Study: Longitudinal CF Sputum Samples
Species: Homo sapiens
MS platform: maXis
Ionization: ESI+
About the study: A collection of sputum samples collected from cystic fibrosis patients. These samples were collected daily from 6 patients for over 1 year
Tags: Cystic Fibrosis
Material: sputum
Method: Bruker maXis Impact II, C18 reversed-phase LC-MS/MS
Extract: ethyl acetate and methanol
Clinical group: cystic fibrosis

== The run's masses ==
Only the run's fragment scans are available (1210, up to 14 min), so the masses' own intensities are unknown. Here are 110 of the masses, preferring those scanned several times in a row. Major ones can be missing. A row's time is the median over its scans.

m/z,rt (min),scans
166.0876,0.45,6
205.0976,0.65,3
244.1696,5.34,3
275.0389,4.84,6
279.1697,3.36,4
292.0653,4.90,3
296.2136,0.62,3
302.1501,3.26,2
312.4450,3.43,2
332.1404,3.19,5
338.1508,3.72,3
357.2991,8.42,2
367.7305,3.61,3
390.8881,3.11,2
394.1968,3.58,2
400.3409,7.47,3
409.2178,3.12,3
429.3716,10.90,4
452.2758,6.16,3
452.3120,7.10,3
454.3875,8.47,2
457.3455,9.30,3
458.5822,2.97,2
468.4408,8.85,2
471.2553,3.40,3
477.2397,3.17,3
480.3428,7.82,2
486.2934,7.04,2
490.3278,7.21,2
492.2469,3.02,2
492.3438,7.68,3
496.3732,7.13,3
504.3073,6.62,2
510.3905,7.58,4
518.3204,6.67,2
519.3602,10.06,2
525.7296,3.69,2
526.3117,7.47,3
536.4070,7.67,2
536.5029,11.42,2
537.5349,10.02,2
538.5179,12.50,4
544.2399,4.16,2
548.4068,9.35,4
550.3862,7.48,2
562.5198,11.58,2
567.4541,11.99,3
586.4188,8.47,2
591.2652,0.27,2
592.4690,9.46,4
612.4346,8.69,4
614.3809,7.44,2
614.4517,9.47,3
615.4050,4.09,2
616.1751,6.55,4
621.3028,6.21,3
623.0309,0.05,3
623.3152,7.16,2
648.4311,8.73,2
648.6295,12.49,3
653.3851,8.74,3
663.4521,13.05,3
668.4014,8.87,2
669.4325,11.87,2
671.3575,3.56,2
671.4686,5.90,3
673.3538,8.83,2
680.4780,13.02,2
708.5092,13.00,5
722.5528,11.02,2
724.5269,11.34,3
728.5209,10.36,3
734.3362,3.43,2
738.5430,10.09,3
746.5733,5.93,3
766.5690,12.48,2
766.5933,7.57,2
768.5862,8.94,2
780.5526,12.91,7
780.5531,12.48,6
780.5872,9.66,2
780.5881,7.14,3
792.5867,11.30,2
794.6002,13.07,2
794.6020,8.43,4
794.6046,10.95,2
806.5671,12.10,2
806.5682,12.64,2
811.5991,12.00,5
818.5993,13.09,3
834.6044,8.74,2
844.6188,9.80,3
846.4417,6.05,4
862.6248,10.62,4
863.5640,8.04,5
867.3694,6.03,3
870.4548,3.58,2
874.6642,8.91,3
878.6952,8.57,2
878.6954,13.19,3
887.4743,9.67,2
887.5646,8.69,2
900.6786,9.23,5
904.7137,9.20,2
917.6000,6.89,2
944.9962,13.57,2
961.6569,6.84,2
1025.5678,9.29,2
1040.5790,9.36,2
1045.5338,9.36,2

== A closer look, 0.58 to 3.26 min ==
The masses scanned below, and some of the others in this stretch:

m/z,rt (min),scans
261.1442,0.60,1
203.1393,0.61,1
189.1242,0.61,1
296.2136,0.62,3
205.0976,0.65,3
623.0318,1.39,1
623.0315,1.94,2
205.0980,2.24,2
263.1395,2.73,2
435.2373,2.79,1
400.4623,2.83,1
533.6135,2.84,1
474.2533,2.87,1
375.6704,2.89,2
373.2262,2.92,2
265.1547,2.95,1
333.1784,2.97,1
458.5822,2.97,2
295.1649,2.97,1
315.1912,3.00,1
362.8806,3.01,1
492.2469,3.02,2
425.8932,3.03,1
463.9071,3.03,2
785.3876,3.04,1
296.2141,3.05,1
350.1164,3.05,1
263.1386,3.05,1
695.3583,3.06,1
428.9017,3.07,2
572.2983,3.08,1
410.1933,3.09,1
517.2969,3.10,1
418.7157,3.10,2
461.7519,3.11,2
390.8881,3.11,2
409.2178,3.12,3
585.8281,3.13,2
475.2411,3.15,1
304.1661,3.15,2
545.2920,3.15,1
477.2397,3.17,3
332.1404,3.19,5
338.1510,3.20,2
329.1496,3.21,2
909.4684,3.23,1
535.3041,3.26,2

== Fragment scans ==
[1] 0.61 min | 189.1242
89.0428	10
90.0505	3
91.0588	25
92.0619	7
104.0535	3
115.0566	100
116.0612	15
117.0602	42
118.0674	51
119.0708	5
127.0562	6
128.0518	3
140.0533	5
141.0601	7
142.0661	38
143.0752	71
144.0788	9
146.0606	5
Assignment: Tentative composition C8H17N2O3+. Much of the strong signal is not assigned to this ion.

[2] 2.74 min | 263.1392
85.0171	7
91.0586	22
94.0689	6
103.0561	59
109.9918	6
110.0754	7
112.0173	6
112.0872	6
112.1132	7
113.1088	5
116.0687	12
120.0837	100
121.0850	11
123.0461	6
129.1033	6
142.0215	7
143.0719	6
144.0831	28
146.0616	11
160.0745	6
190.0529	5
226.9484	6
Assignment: Fragments: 129.1033 C6H13N2O+, 113.1088 C6H13N2+, 112.1132 C7H14N+. Likely formula C14H18N2O3 ([M+H]+, ion C14H19N2O3+). Much of the strong signal is not assigned to this ion.

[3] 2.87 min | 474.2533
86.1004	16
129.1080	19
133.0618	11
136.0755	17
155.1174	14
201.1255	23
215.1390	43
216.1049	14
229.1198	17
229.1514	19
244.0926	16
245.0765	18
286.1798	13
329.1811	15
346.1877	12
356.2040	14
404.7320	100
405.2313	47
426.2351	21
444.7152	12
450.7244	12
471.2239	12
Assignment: Likely formula C20H35N5O8 ([M+H]+, ion C20H36N5O8+). A better scan would help confirm this. Estimated probability 0.70.

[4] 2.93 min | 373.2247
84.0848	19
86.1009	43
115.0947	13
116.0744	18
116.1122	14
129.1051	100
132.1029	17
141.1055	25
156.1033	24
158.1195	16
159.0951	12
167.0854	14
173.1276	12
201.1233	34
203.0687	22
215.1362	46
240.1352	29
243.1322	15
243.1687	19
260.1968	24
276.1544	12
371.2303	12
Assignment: By mass alone: 156.1033 C8H14NO2+, 132.1029 C6H14NO2+.

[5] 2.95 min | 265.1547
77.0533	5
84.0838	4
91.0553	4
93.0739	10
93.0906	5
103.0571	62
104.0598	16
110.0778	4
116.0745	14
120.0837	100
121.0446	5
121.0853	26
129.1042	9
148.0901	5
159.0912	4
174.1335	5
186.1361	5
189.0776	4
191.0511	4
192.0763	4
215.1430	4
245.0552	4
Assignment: The ion is C14H21N2O3+. A better scan would help confirm this. Much of the strong signal is not assigned to this ion.

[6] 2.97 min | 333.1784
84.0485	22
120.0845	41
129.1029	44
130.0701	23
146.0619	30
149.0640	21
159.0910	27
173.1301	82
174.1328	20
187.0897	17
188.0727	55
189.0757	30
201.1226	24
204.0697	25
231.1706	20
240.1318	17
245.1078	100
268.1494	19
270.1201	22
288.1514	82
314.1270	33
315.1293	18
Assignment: Tentative composition C16H26N2NaO4+. A better scan would help confirm this. Much of the strong signal is not assigned to this ion.

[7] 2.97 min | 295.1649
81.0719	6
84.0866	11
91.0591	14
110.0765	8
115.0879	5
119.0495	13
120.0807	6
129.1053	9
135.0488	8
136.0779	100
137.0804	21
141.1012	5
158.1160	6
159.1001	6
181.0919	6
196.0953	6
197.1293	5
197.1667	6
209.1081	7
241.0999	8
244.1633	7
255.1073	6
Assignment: Assigned product ions: 209.1081 C14H13N2+, 197.1293 C10H17N2O2+, 141.1012 C7H13N2O+, 120.0807 C8H10N+, 119.0495 C8H7O+, 115.0879 C5H11N2O+. The ion is C15H23N2O4+. Much of the strong signal is not assigned to this ion.

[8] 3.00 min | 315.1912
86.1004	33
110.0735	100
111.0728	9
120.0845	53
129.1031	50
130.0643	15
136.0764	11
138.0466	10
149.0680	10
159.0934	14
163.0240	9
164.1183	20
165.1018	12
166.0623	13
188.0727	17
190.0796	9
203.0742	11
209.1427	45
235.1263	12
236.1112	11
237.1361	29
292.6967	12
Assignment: Tentative composition C15H27N2O5+. A better scan would help confirm this. Estimated probability 0.58.

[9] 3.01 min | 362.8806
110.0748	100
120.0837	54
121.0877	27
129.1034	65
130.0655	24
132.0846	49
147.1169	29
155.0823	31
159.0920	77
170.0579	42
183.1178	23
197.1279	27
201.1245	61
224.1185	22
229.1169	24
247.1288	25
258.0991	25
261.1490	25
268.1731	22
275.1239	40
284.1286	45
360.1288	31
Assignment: By mass alone: 147.1169 C11H15+, 130.0655 C9H8N+, 129.1034 C6H13N2O+.

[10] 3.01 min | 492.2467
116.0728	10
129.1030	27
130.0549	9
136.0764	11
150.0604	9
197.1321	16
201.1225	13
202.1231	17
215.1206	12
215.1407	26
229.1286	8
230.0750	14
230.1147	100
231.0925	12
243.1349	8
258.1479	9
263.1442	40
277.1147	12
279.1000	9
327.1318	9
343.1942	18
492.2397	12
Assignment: By mass alone: 129.1030 C6H13N2O+.

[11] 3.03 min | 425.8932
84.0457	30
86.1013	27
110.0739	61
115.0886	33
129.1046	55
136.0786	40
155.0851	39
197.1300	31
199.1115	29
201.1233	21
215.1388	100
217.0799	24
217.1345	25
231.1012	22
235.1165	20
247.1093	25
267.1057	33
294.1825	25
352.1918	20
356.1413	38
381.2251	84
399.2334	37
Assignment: By mass alone: 84.0457 C4H6NO+.

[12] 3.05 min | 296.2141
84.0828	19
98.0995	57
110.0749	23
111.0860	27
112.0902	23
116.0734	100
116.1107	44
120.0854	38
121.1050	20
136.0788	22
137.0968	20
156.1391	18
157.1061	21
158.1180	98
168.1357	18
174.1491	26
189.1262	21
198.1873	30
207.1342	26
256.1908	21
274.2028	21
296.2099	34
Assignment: Unknown.

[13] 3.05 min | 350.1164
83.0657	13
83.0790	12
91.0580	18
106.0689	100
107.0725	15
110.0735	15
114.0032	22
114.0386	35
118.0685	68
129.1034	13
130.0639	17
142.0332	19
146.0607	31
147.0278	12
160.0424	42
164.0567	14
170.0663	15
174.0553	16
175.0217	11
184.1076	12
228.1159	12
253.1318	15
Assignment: [M+H]+ of C16H19N3O4S; probably Ampicillin, CC1(C)SC2C(NC(=O)C(N)c3ccccc3)C(=O)N2C1C(=O)O or a near isomer. Estimated probability 0.78.

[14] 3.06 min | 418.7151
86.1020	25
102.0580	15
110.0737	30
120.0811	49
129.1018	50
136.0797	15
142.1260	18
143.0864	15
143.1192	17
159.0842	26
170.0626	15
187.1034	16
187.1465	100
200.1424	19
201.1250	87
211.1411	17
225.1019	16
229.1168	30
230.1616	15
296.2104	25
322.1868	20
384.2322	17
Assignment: By mass alone: 143.1192 C7H15N2O+, 143.0864 C11H11+, 120.0811 C8H10N+.

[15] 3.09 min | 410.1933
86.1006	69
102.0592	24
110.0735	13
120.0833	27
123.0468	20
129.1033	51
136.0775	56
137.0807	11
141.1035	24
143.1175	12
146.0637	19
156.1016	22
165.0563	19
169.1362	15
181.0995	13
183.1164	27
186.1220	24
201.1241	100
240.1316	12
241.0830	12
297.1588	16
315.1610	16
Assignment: Likely formula C19H27N3O7 ([M+H]+, ion C19H28N3O7+). Estimated probability 0.79.
Chance of each structure for C19H27N3O7 [M+H]+: Leu-Asp-Tyr, CC(C)CC(N)C(=O)NC(CC(=O)O)C(=O)NC(Cc1ccc(O)cc1)C(=O)O: 0.21 | Asp-Leu-Tyr, CC(C)CC(NC(=O)C(N)CC(=O)O)C(=O)NC(Cc1ccc(O)cc1)C(=O)O: 0.12 | Asp-Ile-Tyr, CCC(C)C(NC(=O)C(N)CC(=O)O)C(=O)NC(Cc1ccc(O)cc1)C(=O)O: 0.09 | Ile-Asp-Tyr, CCC(C)C(N)C(=O)NC(CC(=O)O)C(=O)NC(Cc1ccc(O)cc1)C(=O)O: 0.04 | Glu-Val-Tyr, CC(C)C(NC(=O)C(N)CCC(=O)O)C(=O)NC(Cc1ccc(O)cc1)C(=O)O: 0.04 | none of these: 0.50

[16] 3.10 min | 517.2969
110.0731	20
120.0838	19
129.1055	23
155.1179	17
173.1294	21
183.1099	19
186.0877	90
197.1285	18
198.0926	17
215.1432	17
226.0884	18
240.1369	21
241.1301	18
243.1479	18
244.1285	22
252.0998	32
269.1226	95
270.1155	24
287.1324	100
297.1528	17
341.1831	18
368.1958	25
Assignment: Tentative composition C22H41N6O8+. Estimated probability 0.58.
Chance of each structure for C22H40N6O8 [M+H]+: CC(C)CC(NC(=O)C(NC(=O)C(NC(=O)C(CC(N)=O)NC(=O)C(C)N)C(C)O)C(C)C)C(=O)O: 0.15 | CC(C)CC(NC(=O)C(CC(=O)O)NC(=O)C(C)N)C(=O)NC(C)C(=O)NC(CCCCN)C(=O)O: 0.05 | none of these: 0.80

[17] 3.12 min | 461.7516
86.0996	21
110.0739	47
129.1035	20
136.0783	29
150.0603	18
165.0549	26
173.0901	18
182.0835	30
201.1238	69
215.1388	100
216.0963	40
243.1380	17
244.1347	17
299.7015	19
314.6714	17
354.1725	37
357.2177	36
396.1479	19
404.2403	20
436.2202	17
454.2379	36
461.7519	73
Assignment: Neutral losses: C6H10O5 to 299.7015. By mass alone: 129.1035 C6H13N2O+.

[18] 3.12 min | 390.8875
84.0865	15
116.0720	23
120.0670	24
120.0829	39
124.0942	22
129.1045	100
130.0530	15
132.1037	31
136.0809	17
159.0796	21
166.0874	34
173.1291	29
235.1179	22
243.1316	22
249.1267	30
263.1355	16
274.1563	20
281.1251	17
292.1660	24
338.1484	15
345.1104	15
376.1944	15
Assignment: By mass alone: 116.0720 C5H10NO2+.

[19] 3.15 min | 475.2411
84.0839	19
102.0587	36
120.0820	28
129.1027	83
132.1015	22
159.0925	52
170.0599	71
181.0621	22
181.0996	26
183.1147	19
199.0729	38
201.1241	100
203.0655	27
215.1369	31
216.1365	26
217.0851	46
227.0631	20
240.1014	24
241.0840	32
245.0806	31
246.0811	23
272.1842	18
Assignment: By mass alone: 120.0820 C8H10N+.

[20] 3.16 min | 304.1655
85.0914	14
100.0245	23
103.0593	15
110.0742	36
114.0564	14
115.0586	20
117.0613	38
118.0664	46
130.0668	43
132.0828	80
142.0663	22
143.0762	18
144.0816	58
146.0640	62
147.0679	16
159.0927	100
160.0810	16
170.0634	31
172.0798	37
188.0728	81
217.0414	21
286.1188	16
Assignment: [M+H]+ of C16H21N3O3; a weak lead is Val-trp, CC(C)C(N)C(=O)NC(Cc1c[nH]c2ccccc12)C(=O)O or something close to it. Much of the strong signal is not assigned to this ion.

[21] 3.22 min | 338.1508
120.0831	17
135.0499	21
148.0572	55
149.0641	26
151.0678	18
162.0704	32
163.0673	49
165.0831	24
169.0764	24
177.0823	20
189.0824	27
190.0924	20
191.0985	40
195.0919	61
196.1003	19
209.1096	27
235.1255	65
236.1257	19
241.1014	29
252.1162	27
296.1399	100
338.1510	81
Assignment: Neutral losses: C2H2O to 296.1399, C5H7NO3 to 209.1096. Tentative composition C16H21FN3O4+. A better scan would help confirm this. Estimated probability 0.82.

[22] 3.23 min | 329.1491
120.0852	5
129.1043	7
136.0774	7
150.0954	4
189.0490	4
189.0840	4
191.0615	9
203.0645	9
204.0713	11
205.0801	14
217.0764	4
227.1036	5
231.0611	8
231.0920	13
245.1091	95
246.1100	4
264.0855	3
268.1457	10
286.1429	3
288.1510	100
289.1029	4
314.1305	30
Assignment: Tentative composition C18H21N2O4+. A better scan would help confirm this. Much of the strong signal is not assigned to this ion.

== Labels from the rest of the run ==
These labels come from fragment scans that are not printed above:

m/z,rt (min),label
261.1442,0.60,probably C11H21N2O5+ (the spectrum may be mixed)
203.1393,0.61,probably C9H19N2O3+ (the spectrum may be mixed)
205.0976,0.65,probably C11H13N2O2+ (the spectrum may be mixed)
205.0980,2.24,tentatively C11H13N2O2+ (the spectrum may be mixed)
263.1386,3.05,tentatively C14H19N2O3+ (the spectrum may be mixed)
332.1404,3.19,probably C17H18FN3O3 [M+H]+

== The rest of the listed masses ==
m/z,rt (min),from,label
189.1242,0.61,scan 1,tentatively C8H17N2O3+ (the spectrum may be mixed)
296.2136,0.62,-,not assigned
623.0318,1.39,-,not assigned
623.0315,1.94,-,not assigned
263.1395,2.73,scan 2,probably C14H18N2O3 [M+H]+ (the spectrum may be mixed)
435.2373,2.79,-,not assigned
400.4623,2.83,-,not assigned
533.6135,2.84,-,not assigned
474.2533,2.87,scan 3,probably C20H35N5O8 [M+H]+
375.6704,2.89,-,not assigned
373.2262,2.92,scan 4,not assigned
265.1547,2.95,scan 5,probably C14H21N2O3+ (the spectrum may be mixed)
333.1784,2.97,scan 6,tentatively C16H26N2NaO4+ (the spectrum may be mixed)
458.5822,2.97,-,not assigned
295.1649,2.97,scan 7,probably C15H23N2O4+ (the spectrum may be mixed)
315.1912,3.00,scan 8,tentatively C15H27N2O5+
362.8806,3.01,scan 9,not assigned
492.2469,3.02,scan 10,not assigned
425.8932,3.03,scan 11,not assigned
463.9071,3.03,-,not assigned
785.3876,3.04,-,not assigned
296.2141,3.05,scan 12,not assigned
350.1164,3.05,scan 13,"likely Ampicillin or an isomer, C16H19N3O4S [M+H]+"
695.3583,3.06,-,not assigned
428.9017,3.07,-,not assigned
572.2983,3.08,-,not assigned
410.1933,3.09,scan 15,probably C19H27N3O7 [M+H]+
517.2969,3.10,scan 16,tentatively C22H41N6O8+
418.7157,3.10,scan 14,not assigned
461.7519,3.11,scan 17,not assigned
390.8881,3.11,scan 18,not assigned
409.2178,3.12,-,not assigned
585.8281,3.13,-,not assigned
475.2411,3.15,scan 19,not assigned
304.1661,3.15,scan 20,"tentatively Val-trp or an isomer, C16H21N3O3 [M+H]+ (the spectrum may be mixed)"
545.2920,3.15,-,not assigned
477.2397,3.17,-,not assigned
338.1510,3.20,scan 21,tentatively C16H21FN3O4+
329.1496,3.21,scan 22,tentatively C18H21N2O4+ (the spectrum may be mixed)
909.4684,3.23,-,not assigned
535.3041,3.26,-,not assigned